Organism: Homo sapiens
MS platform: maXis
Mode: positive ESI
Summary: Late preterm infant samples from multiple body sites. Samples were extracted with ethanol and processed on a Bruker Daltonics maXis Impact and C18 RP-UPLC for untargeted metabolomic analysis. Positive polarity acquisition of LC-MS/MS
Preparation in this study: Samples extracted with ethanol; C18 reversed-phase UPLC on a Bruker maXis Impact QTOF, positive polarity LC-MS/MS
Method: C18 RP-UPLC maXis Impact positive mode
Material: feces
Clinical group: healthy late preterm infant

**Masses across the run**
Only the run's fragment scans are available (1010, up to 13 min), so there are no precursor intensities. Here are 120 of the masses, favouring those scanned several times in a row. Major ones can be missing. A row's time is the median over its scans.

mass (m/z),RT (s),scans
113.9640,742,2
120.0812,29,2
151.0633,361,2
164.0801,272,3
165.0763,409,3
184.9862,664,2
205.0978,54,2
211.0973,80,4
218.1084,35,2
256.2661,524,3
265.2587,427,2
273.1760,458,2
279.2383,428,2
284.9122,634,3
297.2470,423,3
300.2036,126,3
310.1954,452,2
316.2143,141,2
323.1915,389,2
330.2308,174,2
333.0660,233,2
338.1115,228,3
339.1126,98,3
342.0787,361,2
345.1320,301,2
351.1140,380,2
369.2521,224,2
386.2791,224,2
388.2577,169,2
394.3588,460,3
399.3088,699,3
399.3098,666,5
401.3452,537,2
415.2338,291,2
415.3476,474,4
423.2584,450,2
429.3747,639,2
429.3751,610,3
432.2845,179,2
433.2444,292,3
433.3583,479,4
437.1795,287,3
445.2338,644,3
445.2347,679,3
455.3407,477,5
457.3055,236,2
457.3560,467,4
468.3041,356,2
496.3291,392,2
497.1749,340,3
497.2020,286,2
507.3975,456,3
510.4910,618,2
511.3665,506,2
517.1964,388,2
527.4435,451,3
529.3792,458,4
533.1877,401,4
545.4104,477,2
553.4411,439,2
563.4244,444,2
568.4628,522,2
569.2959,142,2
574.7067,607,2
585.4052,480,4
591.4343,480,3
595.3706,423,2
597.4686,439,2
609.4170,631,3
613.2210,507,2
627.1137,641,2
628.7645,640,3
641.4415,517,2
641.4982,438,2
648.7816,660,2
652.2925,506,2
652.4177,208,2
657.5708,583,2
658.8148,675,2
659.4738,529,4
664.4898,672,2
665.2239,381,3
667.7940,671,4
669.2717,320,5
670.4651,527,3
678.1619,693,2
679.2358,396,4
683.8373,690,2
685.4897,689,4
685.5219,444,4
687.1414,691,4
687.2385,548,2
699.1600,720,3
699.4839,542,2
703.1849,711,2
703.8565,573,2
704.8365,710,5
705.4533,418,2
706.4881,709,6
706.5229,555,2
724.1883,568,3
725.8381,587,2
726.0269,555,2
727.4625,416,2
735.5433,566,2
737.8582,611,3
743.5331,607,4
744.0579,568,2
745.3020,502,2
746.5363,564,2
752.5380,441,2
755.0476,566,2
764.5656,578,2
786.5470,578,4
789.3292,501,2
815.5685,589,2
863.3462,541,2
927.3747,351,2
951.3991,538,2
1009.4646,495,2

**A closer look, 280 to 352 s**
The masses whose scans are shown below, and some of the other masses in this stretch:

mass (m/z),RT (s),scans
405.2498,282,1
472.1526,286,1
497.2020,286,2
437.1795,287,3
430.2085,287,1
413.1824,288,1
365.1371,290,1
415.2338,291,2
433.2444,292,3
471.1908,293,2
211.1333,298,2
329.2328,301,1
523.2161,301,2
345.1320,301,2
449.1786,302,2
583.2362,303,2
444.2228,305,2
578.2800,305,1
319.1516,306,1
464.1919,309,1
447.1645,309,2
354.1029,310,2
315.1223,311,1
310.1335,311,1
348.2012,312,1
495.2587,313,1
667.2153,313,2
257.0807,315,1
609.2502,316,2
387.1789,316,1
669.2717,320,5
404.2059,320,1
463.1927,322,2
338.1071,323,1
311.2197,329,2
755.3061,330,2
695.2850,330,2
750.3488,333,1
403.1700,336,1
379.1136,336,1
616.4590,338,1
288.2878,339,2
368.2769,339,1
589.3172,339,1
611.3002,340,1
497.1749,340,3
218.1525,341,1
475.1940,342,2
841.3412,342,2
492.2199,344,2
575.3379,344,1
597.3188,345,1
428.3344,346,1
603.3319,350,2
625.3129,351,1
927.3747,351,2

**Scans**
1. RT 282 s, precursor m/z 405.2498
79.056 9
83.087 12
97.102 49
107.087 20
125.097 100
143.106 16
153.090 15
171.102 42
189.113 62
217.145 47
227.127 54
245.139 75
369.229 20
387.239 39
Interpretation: Tentative composition C20H37O8+.
Peak assignments:
m/z 387.239 C20H35O7+
m/z 369.229 C20H33O6+
m/z 245.139 C12H21O5+
m/z 227.127 C12H19O4+
m/z 217.145 C11H21O4+
m/z 189.113 C9H17O4+
m/z 171.102 C9H15O3+
m/z 153.090 C9H13O2+
m/z 143.106 C8H15O2+
m/z 125.097 C8H13O+
m/z 107.087 C8H11+
m/z 97.102 C7H13+
m/z 83.087 C6H11+
m/z 79.056 C6H7+

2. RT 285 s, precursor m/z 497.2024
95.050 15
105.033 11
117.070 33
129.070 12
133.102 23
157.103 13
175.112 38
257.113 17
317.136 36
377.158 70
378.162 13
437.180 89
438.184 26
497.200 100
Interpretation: Tentative composition C22H34NaO11+. This scan alone may not settle the call.
Peak assignments:
m/z 497.200 C22H34NaO11+ precursor
m/z 437.180 C20H30NaO9+
m/z 317.136 C16H22NaO5+
m/z 175.112 C12H15O+
m/z 157.103 C12H13+
m/z 133.102 C10H13+
m/z 129.070 C10H9+
m/z 117.070 C9H9+
m/z 95.050 C6H7O+

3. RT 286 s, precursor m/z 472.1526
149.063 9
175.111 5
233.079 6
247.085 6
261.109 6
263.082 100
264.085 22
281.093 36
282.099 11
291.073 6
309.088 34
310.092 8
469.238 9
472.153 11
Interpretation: Ion C26H22N3O6+, likely [M+H]+ of C26H21N3O6; structure open. This scan alone may not settle the call.
Candidates for C26H21N3O6 [M+H]+, with the chance of each:
0.17 O=C(NC(Cc1ccc(O)cc1)C(=O)O)c1cc2c([nH]c3ccccc32)c(-c2ccc(CO)o2)n1 (in silico)
0.83 not listed
Peak assignments:
m/z 472.153 C26H22N3O6+ precursor
m/z 309.088 C17H13N2O4+
m/z 281.093 C16H13N2O3+
m/z 263.082 C16H11N2O2+
m/z 233.079 C8H13N2O6+

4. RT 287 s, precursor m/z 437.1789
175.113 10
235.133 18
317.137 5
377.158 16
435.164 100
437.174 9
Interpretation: Ion C20H30NaO9+, likely [M+Na]+ of C20H30O9; structure open.

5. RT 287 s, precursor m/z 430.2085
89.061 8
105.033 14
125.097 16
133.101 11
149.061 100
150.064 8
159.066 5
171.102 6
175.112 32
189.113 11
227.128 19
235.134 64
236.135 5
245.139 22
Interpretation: Ion C20H32NO9+, likely [M+NH4]+ of C20H28O9; structure open. This scan alone may not settle the call.
Peak assignments:
m/z 245.139 C12H21O5+
m/z 235.134 C14H19O3+
m/z 227.128 C12H19O4+
m/z 189.113 C9H17O4+
m/z 175.112 C12H15O+
m/z 171.102 C9H15O3+
m/z 159.066 C7H11O4+
m/z 149.061 C9H9O2+
m/z 133.101 C10H13+
m/z 125.097 C8H13O+
m/z 105.033 C7H5O+
m/z 89.061 C4H9O2+

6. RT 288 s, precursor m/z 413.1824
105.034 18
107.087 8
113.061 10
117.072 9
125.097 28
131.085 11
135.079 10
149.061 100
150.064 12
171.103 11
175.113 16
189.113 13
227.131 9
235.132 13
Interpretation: Appears at about the same time as scan 5, and the two masses fit one molecule, C20H28O9, as [M+NH4]+ there and [M+H]+ here. So this ion is probably C20H29O9+.
Peak assignments:
m/z 235.132 C14H19O3+
m/z 227.131 C12H19O4+
m/z 189.113 C9H17O4+
m/z 175.113 C12H15O+
m/z 171.103 C9H15O3+
m/z 149.061 C9H9O2+
m/z 135.079 C9H11O+
m/z 131.085 C10H11+
m/z 125.097 C8H13O+
m/z 117.072 C9H9+
m/z 113.061 C6H9O2+
m/z 107.087 C8H11+
m/z 105.034 C7H5O+

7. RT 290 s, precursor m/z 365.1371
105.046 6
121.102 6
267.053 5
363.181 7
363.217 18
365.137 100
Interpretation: Tentative composition C20H22NaO5+. This scan alone may not settle the call.

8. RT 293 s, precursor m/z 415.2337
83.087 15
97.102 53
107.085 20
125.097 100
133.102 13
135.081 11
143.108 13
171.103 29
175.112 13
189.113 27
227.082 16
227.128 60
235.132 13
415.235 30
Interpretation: Tentative composition C21H35O8+.
Peak assignments:
m/z 415.235 C21H35O8+ precursor
m/z 235.132 C14H19O3+
m/z 227.128 C12H19O4+
m/z 189.113 C9H17O4+
m/z 175.112 C12H15O+
m/z 171.103 C9H15O3+
m/z 143.108 C8H15O2+
m/z 135.081 C9H11O+
m/z 133.102 C10H13+
m/z 125.097 C8H13O+
m/z 107.085 C8H11+
m/z 97.102 C7H13+
m/z 83.087 C6H11+

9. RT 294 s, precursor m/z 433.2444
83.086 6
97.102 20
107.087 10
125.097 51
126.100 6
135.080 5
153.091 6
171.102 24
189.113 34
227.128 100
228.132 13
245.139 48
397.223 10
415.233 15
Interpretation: Reads as magnesium adduct ion (MgC18H39N3O5S+).

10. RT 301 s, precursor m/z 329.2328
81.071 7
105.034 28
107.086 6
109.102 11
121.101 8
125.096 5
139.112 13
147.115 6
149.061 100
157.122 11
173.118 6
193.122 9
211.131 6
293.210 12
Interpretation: Tentatively the lipid FA 18:2;O3 (C18H32O5, [M+H]+).
Peak assignments:
m/z 293.210 C18H29O3+
m/z 173.118 C9H17O3+
m/z 157.122 C9H17O2+
m/z 149.061 C9H9O2+
m/z 139.112 C9H15O+
m/z 125.096 C8H13O+
m/z 121.101 C9H13+
m/z 109.102 C8H13+
m/z 107.086 C8H11+
m/z 105.034 C7H5O+
m/z 81.071 C6H9+

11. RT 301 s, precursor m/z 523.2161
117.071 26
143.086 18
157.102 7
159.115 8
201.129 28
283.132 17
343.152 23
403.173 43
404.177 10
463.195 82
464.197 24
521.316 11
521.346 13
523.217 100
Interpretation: Tentative composition C24H36NaO11+. This scan alone may not settle the call.
Peak assignments:
m/z 523.217 C24H36NaO11+ precursor
m/z 463.195 C22H32NaO9+
m/z 343.152 C18H24NaO5+
m/z 117.071 C9H9+

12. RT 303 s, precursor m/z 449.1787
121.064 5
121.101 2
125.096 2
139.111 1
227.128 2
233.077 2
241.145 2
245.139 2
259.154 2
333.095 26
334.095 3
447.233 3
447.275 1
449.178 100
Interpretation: Tentative composition C21H30NaO9+. This scan alone may not settle the call.
Peak assignments:
m/z 449.178 C21H30NaO9+ precursor
m/z 333.095 C15H18NaO7+

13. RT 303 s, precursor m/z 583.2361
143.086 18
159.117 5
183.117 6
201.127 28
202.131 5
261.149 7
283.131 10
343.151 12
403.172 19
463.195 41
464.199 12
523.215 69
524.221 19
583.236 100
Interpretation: Tentative composition C26H40NaO13+.
Peak assignments:
m/z 583.236 C26H40NaO13+ precursor
m/z 523.215 C24H36NaO11+
m/z 403.172 C20H28NaO7+
m/z 343.151 C18H24NaO5+
m/z 283.131 C16H20NaO3+
m/z 143.086 C11H11+

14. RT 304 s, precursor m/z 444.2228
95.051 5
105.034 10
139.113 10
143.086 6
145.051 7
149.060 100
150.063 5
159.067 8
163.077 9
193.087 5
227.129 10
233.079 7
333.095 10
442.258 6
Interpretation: Ion C21H34NO9+, likely [M+NH4]+ of C21H30O9; structure open. This scan alone may not settle the call.
Peak assignments:
m/z 233.079 C13H13O4+
m/z 227.129 C12H19O4+
m/z 193.087 C11H13O3+
m/z 163.077 C10H11O2+
m/z 159.067 C7H11O4+
m/z 149.060 C9H9O2+
m/z 145.051 C6H9O4+
m/z 143.086 C11H11+
m/z 139.113 C9H15O+
m/z 105.034 C7H5O+
m/z 95.051 C6H7O+

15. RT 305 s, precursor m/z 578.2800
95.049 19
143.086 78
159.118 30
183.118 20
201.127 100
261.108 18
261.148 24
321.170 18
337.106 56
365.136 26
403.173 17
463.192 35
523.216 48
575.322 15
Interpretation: The ion is C26H44NO13+. This scan alone may not settle the call.
Peak assignments:
m/z 321.170 C18H25O5+
m/z 261.148 C16H21O3+
m/z 201.127 C14H17O+
m/z 183.118 C14H15+
m/z 159.118 C12H15+
m/z 143.086 C11H11+
m/z 95.049 C6H7O+

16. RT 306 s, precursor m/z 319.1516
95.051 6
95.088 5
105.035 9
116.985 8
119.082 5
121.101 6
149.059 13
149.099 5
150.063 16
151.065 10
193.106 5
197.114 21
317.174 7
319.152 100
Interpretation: Ion C16H24NaO5+, likely [M+Na]+ of C16H24O5; structure open. This scan alone may not settle the call.
Candidates for C16H24O5 [M+Na]+, with the chance of each:
0.09 2-[2-(2-propoxyethoxy)ethoxy]ethyl benzoate, CCCOCCOCCOCCOC(=O)c1ccccc1 (in silico)
0.09 2-[2-(2-propan-2-yloxyethoxy)ethoxy]ethyl benzoate, CC(C)OCCOCCOCCOC(=O)c1ccccc1
0.82 not listed
Peak assignments:
m/z 319.152 C16H24NaO5+ precursor
m/z 197.114 C9H18NaO3+
m/z 193.106 C8H17O5+
m/z 149.099 C10H13O+
m/z 105.035 C7H5O+
m/z 95.088 C7H11+
m/z 95.051 C6H7O+

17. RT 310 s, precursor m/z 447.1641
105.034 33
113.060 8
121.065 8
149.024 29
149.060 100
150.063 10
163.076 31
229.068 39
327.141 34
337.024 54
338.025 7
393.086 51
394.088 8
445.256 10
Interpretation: Tentative composition C23H27O9+. This ion alone may not settle the call.
Peak assignments:
m/z 229.068 C17H9O+
m/z 163.076 C10H11O2+
m/z 149.060 C9H9O2+
m/z 149.024 C8H5O3+
m/z 121.065 C8H9O+
m/z 113.060 C6H9O2+
m/z 105.034 C7H5O+

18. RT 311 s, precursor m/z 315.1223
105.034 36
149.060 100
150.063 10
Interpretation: Tentatively Diethylene glycol dibenzoate, O=C(OCCOCCOC(=O)c1ccccc1)c1ccccc1 (C18H18O5, [M+H]+). This scan alone may not settle the call.
Candidates for C18H18O5 [M+H]+, with the chance of each:
0.58 Diethylene glycol dibenzoate, O=C(OCCOCCOC(=O)c1ccccc1)c1ccccc1
0.42 not listed
Peak assignments:
m/z 149.060 C9H9O2+
m/z 105.034 C7H5O+

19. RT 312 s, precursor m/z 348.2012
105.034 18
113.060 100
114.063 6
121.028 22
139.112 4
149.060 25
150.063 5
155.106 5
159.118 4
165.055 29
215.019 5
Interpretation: [M+NH4]+ of C16H26O7, probably Tetraethylene glycol dimethacrylate, C=C(C)C(=O)OCCOCCOCCOCCOC(=O)C(=C)C.
Candidates for C16H26O7 [M+NH4]+, with the chance of each:
0.76 Tetraethylene glycol dimethacrylate, C=C(C)C(=O)OCCOCCOCCOCCOC(=O)C(=C)C
0.24 not listed
Peak assignments:
m/z 165.055 C9H9O3+
m/z 159.118 C12H15+
m/z 155.106 C9H15O2+
m/z 149.060 C9H9O2+
m/z 139.112 C9H15O+
m/z 121.028 C7H5O2+
m/z 113.060 C6H9O2+
m/z 105.034 C7H5O+

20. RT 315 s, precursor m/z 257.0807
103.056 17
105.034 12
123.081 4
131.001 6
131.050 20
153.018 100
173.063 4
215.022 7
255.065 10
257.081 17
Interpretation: Tentatively Pinocembrin, O=C1CC(c2ccccc2)Oc2cc(O)cc(O)c21 (C15H12O4, [M+H]+).
Candidates for C15H12O4 [M+H]+, with the chance of each:
0.55 Pinocembrin, O=C1CC(c2ccccc2)Oc2cc(O)cc(O)c21
0.14 Pinocembrin chalcone, O=C(C=Cc1ccccc1)c1c(O)cc(O)cc1O
0.31 not listed
Peak assignments:
m/z 257.081 C15H13O4+ precursor
m/z 153.018 C7H5O4+
m/z 131.050 C9H7O+
m/z 105.034 C7H5O+
m/z 103.056 C8H7+

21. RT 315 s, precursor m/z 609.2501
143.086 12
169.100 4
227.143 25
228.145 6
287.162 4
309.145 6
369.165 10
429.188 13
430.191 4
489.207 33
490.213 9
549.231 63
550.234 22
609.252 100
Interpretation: Ion C28H42NaO13+, likely [M+Na]+ of C28H42O13; structure open. This scan alone may not settle the call.
Peak assignments:
m/z 609.252 C28H42NaO13+ precursor
m/z 549.231 C26H38NaO11+
m/z 489.207 C24H34NaO9+
m/z 429.188 C22H30NaO7+
m/z 369.165 C20H26NaO5+
m/z 309.145 C18H22NaO3+
m/z 287.162 C16H24NaO3+
m/z 143.086 C11H11+

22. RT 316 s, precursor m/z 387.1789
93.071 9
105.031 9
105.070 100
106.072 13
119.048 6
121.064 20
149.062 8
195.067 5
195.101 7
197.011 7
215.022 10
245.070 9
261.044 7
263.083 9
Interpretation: Tentatively Cc1ccc(C2OC3COC(c4ccc(C)cc4)OC3C(C(O)CO)O2)cc1 (C22H26O6, [M+H]+).
Candidates for C22H26O6 [M+H]+, with the chance of each:
0.60 Cc1ccc(C2OC3COC(c4ccc(C)cc4)OC3C(C(O)CO)O2)cc1
0.03 Cc1ccccc1C1OC2COC(c3ccccc3C)OC2C(C(O)CO)O1
0.37 not listed
Peak assignments:
m/z 197.011 C8H5O6+
m/z 195.101 C11H15O3+
m/z 195.067 C10H11O4+
m/z 149.062 C9H9O2+
m/z 121.064 C8H9O+
m/z 119.048 C8H7O+
m/z 105.070 C8H9+
m/z 93.071 C7H9+

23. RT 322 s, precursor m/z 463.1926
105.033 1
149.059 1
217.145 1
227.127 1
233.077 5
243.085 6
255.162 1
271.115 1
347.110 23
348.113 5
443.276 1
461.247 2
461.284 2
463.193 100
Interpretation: Tentative composition C22H32NaO9+.
Peak assignments:
m/z 463.193 C22H32NaO9+ precursor
m/z 347.110 C16H20NaO7+
m/z 271.115 C11H20NaO6+

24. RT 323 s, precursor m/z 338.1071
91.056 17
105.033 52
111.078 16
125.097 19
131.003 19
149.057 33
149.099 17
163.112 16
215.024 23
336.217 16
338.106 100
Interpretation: Tentatively Diethylene glycol dibenzoate, O=C(OCCOCCOC(=O)c1ccccc1)c1ccccc1 (C18H18O5, [M+Na]+). The selected precursor is its M+1 isotope peak.

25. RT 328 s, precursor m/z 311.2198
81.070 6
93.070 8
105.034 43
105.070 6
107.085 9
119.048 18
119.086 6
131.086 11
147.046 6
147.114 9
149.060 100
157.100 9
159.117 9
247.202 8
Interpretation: Tentative composition C18H31O4+. This scan alone may not settle the call.
Candidates for C18H30O4 [M+H]+, with the chance of each:
0.19 Sterebin A, CC(=O)C=CC1C(C)(O)C(O)C(O)C2C(C)(C)CCCC21C
0.81 not listed
Peak assignments:
m/z 159.117 C12H15+
m/z 149.060 C9H9O2+
m/z 147.046 C9H7O2+
m/z 131.086 C10H11+
m/z 119.086 C9H11+
m/z 119.048 C8H7O+
m/z 107.085 C8H11+
m/z 105.070 C8H9+
m/z 105.034 C7H5O+
m/z 93.070 C7H9+
m/z 81.070 C6H9+

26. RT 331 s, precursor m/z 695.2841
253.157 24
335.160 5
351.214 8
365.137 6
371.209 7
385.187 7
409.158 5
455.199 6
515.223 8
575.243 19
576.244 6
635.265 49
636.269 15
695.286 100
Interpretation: Tentative composition C32H48NaO15+.
Peak assignments:
m/z 695.286 C32H48NaO15+ precursor
m/z 635.265 C30H44NaO13+
m/z 515.223 C26H36NaO9+
m/z 455.199 C22H31O10+
m/z 409.158 C13H29O14+

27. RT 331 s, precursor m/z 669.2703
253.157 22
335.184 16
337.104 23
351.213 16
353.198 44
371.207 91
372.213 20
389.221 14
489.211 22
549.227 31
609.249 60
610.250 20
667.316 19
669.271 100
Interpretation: Ion C30H46NaO15+, likely [M+Na]+ of C30H46O15; structure open.
Peak assignments:
m/z 669.271 C30H46NaO15+ precursor
m/z 609.249 C28H42NaO13+
m/z 549.227 C24H37O14+
m/z 489.211 C24H34NaO9+
m/z 253.157 C16H22NaO+

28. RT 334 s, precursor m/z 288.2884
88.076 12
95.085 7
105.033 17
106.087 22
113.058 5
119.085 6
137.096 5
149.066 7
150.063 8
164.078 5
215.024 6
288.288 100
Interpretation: Tentative composition C17H38NO2+.

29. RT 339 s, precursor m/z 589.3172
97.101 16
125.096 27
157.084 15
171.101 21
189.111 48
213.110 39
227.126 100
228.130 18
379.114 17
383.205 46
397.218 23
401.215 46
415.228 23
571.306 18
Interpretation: The ion is C29H49O12+.

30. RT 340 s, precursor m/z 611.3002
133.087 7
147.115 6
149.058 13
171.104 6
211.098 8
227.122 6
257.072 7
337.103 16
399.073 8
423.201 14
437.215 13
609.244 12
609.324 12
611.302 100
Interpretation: Tentative composition C29H48NaO12+. This scan alone may not settle the call.

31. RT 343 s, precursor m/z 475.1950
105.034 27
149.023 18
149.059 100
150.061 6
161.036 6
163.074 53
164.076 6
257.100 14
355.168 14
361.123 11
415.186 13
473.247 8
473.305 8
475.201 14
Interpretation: Ion C25H31O9+, likely [M+H]+ of C25H30O9; structure open. Likely class: Benzene and substituted derivatives. This ion alone may not settle the call.
Peak assignments:
m/z 475.201 C25H31O9+ precursor
m/z 257.100 C19H13O+
m/z 149.059 C9H9O2+
m/z 149.023 C8H5O3+
m/z 105.034 C7H5O+

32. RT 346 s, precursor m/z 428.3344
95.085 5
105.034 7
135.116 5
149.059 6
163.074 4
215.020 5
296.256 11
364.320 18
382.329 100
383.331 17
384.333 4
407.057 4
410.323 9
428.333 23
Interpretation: Tentative composition C24H46NO5+. This scan alone may not settle the call.

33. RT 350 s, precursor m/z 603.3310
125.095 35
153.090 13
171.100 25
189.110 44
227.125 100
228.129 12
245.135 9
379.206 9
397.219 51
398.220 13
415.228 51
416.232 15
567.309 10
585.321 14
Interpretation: Tentative composition C30H49O12+. The selected precursor is its M+2 isotope peak.

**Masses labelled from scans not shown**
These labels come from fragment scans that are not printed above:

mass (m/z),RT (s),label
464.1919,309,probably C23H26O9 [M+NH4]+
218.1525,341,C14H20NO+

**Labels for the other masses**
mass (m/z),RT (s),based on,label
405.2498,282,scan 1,tentatively C20H37O8+
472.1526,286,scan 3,probably C26H21N3O6 [M+H]+
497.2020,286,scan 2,tentatively C22H34NaO11+
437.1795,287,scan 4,probably C20H30O9 [M+Na]+
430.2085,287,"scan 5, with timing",probably [M+NH4]+ of the molecule that gives 413.1824 (C20H28O9)
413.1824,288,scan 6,probably C20H28O9 [M+H]+
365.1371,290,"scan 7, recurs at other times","tentatively C20H22NaO5+ (perhaps background, or a peak's tail)"
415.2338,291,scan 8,tentatively C21H35O8+
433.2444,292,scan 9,probably a magnesium adduct ion
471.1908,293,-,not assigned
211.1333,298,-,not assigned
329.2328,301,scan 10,"tentatively FA 18:2;O3, C18H32O5 [M+H]+"
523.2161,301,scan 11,tentatively C24H36NaO11+
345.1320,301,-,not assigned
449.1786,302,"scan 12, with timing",probably [M+Na]+ of the molecule that gives 444.2228 (C21H30O9)
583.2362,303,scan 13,tentatively C26H40NaO13+
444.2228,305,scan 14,probably C21H30O9 [M+NH4]+
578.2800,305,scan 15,probably C26H44NO13+
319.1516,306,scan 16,probably C16H24O5 [M+Na]+
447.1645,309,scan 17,tentatively C23H27O9+
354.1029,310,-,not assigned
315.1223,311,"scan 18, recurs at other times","tentatively Diethylene glycol dibenzoate, C18H18O5 [M+H]+, usually a lab contaminant (perhaps background, or a peak's tail)"
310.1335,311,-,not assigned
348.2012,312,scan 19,"likely Tetraethylene glycol dimethacrylate, C16H26O7 [M+NH4]+, usually a lab contaminant"
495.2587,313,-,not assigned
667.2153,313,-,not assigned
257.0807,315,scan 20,"tentatively Pinocembrin, C15H12O4 [M+H]+"
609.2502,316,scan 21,probably C28H42O13 [M+Na]+
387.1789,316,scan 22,"tentatively Cc1ccc(C2OC3COC(c4ccc(C)cc4)OC3C(C(O)CO)O2)cc1, C22H26O6 [M+H]+"
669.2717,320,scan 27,probably C30H46O15 [M+Na]+
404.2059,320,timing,probably [M+NH4]+ of the molecule that gives 387.1789 (C22H26O6)
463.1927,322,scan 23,tentatively C22H32NaO9+
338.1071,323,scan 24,perhaps an isotope peak of C18H18NaO5+
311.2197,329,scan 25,tentatively C18H31O4+
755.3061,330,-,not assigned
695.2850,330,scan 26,tentatively C32H48NaO15+
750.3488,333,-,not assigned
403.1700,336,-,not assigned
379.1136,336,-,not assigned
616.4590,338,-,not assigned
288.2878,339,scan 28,tentatively C17H38NO2+
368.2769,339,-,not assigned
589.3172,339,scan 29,probably C29H49O12+
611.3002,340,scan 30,tentatively C29H48NaO12+
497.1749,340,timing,probably [M+Na]+ of the molecule that gives 475.1940 (C25H30O9)
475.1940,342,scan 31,probably C25H30O9 [M+H]+
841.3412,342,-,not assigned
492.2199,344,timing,probably [M+NH4]+ of the molecule that gives 475.1940 (C25H30O9)
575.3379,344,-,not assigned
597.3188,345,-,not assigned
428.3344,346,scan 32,tentatively C24H46NO5+
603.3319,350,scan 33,perhaps an isotope peak of C30H49O12+
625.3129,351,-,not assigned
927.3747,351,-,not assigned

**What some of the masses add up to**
- At 288 s, 2 masses probably come from one molecule, C20H28O9: 413.1824 [M+H]+ and 430.2085 [M+NH4]+.
- At 305 s, 2 masses probably come from one molecule, C21H30O9: 444.2228 [M+NH4]+ and 449.1786 [M+Na]+.
- At 316 s, 2 masses probably come from one molecule, tentatively Cc1ccc(C2OC3COC(c4ccc(C)cc4)OC3C(C(O)CO)O2)cc1 (C22H26O6): 387.1789 [M+H]+ and 404.2059 [M+NH4]+.
- At 342 s, 3 masses probably come from one molecule, C25H30O9: 475.1940 [M+H]+, 497.1749 [M+Na]+ and 492.2199 [M+NH4]+.